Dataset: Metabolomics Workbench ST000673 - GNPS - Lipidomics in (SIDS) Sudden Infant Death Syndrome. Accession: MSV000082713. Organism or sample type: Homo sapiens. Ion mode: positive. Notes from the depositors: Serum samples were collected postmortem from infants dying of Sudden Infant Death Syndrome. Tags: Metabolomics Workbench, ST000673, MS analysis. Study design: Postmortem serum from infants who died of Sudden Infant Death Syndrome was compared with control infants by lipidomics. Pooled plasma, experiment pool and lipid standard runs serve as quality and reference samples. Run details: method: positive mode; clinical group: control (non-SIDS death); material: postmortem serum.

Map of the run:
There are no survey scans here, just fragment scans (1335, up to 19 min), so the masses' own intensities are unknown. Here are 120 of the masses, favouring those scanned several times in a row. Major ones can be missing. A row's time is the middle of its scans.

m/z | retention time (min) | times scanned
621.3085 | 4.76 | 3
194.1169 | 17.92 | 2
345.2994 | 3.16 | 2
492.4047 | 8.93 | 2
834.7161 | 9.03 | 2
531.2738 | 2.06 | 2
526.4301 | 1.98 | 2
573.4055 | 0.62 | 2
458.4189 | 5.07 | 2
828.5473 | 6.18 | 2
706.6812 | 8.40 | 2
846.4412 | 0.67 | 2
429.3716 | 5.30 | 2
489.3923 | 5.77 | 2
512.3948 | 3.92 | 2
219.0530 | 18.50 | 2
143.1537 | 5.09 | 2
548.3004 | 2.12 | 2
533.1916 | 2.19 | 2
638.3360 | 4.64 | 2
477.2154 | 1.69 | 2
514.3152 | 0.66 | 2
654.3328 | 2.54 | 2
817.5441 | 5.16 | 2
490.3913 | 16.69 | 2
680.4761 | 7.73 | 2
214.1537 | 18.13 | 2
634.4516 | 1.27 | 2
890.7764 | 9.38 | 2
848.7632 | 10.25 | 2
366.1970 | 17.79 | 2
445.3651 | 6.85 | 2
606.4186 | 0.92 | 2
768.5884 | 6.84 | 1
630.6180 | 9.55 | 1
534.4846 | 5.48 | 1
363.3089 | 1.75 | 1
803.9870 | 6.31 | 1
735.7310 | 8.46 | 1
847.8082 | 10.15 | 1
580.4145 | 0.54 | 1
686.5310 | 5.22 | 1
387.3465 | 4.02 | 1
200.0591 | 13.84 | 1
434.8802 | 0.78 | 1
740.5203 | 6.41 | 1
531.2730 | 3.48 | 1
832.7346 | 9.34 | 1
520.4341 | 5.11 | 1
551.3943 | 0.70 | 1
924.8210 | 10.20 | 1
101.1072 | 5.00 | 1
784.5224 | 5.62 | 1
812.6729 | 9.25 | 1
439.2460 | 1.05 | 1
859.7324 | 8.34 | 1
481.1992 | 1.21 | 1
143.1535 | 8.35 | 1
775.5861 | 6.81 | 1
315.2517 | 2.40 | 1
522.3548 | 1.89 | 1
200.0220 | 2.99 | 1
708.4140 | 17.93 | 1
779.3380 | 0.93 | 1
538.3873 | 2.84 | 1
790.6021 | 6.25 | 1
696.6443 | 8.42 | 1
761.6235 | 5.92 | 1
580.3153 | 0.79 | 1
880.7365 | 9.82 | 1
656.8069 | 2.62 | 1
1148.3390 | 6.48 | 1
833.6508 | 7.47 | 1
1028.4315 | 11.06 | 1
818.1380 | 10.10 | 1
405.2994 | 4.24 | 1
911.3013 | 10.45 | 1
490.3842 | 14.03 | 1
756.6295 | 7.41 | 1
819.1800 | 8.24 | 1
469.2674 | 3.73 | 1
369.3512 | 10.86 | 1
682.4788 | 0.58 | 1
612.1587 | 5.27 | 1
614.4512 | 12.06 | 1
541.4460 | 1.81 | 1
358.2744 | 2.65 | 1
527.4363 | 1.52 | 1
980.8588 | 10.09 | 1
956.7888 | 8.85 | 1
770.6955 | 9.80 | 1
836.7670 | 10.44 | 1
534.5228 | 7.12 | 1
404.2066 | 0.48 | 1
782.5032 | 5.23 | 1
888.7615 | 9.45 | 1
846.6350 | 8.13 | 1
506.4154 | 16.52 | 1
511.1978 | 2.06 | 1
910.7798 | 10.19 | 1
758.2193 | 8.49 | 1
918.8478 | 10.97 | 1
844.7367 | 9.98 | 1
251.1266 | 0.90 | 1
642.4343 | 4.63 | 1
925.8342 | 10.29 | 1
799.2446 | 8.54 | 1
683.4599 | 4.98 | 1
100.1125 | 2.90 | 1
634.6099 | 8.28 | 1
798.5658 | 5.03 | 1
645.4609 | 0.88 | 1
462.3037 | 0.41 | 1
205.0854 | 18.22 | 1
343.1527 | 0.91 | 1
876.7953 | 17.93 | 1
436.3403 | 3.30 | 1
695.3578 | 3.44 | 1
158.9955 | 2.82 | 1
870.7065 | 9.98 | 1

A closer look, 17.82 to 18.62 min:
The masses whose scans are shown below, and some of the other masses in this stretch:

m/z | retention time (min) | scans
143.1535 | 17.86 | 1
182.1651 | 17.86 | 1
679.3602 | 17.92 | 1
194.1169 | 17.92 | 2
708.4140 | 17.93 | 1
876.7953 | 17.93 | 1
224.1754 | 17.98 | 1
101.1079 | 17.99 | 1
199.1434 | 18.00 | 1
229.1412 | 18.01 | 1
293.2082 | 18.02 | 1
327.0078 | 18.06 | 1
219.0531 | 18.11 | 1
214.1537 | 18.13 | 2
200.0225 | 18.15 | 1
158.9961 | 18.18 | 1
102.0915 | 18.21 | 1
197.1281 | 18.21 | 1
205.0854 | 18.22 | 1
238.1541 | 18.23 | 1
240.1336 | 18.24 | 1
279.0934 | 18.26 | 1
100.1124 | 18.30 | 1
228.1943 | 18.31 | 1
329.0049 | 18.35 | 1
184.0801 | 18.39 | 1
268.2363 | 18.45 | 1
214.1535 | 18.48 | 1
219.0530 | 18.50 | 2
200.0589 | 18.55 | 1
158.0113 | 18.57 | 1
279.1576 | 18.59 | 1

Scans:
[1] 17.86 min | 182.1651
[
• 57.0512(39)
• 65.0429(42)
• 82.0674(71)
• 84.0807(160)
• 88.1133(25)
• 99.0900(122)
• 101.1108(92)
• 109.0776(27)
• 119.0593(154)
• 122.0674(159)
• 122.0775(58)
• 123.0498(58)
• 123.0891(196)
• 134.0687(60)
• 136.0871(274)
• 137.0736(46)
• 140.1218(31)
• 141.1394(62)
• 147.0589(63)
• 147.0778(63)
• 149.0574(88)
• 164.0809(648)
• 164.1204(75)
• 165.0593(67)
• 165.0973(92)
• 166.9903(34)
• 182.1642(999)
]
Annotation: Ion formula probably C10H20N3+. The call may need more than this one scan.

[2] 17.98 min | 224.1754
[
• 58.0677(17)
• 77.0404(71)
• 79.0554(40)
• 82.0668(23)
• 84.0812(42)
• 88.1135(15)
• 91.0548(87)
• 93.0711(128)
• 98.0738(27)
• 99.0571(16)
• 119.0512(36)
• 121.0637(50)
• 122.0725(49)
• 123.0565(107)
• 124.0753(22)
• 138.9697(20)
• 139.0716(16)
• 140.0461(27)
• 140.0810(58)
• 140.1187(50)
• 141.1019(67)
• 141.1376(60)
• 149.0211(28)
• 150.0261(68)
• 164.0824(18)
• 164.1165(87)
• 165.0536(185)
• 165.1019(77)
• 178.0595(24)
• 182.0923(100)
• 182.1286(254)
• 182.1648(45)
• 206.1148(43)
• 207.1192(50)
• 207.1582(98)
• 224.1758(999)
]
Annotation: Mass differences fit C2H2O to 182.1648, C3H6 to 182.1286, C3H9N to 165.1019. Assigned product ions: 182.1286 C9H16N3O+, 165.1019 C9H13N2O+, 91.0548 C7H7+. Ion formula probably C12H22N3O+.

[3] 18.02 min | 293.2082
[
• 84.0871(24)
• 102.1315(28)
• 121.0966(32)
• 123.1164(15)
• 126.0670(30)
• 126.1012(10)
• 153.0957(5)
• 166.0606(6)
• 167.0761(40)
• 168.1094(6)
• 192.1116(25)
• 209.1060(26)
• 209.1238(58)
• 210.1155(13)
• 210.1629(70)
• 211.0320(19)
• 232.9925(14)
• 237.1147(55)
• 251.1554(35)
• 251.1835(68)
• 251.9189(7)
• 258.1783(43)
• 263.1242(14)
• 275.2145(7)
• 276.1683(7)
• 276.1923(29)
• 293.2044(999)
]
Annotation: By mass alone: 123.1164 C9H15+, 121.0966 C4H13N2O2+.

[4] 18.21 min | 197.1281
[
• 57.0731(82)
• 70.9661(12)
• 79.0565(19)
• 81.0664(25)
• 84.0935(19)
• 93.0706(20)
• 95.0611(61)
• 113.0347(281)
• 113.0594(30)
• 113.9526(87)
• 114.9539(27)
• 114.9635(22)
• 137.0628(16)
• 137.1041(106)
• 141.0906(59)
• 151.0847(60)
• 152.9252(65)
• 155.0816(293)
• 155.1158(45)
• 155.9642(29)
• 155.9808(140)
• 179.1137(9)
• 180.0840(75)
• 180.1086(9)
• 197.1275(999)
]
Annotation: Mass differences fit C3H6 to 155.0816. Ion C10H17N2O2+, likely [M+H]+ of C10H16N2O2; structure open. This scan alone may not settle the call.

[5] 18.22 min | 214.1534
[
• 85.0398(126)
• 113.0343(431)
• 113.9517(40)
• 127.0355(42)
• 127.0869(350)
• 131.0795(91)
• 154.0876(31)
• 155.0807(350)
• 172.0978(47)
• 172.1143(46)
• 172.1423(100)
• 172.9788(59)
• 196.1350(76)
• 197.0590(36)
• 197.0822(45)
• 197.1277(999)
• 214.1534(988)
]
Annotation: Mass differences fit NH3 to 197.1277, C2H2O to 172.1423, C3H9N to 155.0807. Fragments: 197.1277 C10H17N2O2+, 155.0807 C7H11N2O2+, 127.0869 C6H11N2O+, 113.0343 C4H5N2O2+. Ion formula probably C10H20N3O2+.

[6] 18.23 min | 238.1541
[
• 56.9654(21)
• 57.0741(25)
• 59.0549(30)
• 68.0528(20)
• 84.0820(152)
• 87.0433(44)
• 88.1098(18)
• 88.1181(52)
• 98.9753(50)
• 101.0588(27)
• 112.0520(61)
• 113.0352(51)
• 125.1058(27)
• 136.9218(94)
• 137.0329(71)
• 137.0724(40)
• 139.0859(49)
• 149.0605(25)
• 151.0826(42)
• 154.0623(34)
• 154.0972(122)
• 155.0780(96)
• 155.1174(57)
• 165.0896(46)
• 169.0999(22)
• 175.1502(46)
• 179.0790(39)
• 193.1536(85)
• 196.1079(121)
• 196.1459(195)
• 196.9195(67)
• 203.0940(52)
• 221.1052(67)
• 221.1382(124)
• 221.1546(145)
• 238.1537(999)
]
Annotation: Mass differences fit C3H6 to 196.1079. Ion formula probably C12H20N3O2+. This ion alone may not settle the call.

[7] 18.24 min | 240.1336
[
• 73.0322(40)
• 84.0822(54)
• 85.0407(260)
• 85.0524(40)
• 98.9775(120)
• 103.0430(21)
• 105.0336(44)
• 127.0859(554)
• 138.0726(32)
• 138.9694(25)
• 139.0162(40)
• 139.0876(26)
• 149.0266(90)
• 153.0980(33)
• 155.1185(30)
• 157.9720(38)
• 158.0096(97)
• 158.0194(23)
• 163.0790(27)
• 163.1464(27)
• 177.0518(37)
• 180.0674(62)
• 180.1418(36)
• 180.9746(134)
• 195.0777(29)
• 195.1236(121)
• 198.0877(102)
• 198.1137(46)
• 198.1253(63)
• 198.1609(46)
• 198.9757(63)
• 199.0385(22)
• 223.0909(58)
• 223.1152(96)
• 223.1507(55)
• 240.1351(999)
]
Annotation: Mass differences fit C3H6 to 198.0877. Ion formula probably C11H18N3O3+. This scan alone may not settle the call.

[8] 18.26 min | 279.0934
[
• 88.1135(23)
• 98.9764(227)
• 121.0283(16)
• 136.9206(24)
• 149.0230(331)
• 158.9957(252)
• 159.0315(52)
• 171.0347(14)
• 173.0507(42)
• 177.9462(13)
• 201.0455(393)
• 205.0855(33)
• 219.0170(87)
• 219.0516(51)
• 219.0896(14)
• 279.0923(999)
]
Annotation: [M+H]+ of C18H15OP: Triphenylphosphine oxide, O=P(c1ccccc1)(c1ccccc1)c1ccccc1, or an isomer much like it.

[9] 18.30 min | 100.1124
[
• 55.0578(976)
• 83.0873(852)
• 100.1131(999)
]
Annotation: Mass differences fit NH3 to 83.0873. Composition C6H14N+; not identified further.

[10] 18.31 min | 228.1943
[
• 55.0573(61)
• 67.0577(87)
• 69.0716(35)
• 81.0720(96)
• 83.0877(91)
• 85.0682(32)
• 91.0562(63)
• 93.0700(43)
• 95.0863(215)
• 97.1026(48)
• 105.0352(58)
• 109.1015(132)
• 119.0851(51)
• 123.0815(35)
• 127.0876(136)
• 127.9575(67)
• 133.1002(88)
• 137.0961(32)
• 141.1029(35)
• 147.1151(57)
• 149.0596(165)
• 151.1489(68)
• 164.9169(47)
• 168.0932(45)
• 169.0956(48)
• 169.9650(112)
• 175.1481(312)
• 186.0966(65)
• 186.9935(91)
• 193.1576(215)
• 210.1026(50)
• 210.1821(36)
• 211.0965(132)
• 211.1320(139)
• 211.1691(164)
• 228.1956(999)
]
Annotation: Mass differences fit NH3 to 211.1691, H2O + NH3 to 193.1576. Assigned product ions: 211.1691 C13H23O2+, 193.1576 C13H21O+, 175.1481 C13H19+, 133.1002 C10H13+, 109.1015 C8H13+, 95.0863 C7H11+. Composition C13H26NO2+; not identified further.

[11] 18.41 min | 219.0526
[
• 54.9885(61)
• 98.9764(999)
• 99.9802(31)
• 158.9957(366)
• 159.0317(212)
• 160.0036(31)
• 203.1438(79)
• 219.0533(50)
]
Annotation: Likely metal adduct ion.

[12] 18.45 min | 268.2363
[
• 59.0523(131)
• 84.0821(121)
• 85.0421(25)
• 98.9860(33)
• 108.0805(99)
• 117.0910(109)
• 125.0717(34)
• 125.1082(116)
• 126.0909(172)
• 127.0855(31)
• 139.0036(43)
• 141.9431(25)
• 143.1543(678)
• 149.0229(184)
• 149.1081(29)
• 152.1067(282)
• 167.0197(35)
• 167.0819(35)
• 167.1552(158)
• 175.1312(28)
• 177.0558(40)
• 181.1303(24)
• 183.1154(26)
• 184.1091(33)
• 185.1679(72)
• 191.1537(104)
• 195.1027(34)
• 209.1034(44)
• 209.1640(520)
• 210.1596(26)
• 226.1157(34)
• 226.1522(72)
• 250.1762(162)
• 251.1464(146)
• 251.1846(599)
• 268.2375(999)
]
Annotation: Mass differences fit C3H9N to 209.1640. By mass alone: 143.1543 C8H19N2+, 108.0805 C7H10N+.

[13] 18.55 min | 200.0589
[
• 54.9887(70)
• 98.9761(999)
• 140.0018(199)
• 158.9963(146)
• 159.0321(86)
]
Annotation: Likely calcium adduct ion: CaC7H14NO3+.

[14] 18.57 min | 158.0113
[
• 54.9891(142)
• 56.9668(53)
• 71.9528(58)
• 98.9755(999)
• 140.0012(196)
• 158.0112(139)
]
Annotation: Likely inorganic or metal-containing ion.

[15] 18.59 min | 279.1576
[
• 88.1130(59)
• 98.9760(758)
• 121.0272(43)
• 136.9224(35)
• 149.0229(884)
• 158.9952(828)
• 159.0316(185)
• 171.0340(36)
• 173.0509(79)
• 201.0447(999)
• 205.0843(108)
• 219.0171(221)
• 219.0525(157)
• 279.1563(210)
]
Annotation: Likely calcium adduct ion: CaC10H27N2O4+.

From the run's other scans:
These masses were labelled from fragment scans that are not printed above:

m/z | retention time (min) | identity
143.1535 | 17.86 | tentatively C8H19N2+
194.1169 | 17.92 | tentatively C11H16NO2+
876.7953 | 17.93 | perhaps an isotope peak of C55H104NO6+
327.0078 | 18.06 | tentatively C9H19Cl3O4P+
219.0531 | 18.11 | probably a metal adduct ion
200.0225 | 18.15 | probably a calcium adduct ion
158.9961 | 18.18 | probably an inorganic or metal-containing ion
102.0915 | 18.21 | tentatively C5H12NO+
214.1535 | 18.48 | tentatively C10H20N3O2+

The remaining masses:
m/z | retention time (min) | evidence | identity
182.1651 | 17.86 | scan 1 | tentatively C10H20N3+
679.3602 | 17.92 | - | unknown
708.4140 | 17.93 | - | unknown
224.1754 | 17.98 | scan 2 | tentatively C12H22N3O+
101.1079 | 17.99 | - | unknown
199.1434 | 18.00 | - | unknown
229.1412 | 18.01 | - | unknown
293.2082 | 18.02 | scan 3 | unknown
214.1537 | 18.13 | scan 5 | tentatively C10H20N3O2+
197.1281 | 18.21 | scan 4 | probably C10H16N2O2 [M+H]+
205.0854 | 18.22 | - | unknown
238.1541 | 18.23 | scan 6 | tentatively C12H20N3O2+
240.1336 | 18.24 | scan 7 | tentatively C11H18N3O3+
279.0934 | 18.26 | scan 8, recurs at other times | likely Triphenylphosphine oxide or an isomer, C18H15OP [M+H]+, usually a lab contaminant (perhaps background, or a peak's tail)
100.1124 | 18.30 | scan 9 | probably C6H14N+
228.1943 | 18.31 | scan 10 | probably C13H26NO2+
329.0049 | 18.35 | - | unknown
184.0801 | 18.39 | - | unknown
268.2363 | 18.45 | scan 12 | unknown
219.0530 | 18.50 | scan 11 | probably a metal adduct ion
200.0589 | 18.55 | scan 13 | probably a calcium adduct ion
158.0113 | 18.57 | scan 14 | probably an inorganic or metal-containing ion
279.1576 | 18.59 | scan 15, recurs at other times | probably a calcium adduct ion (perhaps background, or a peak's tail)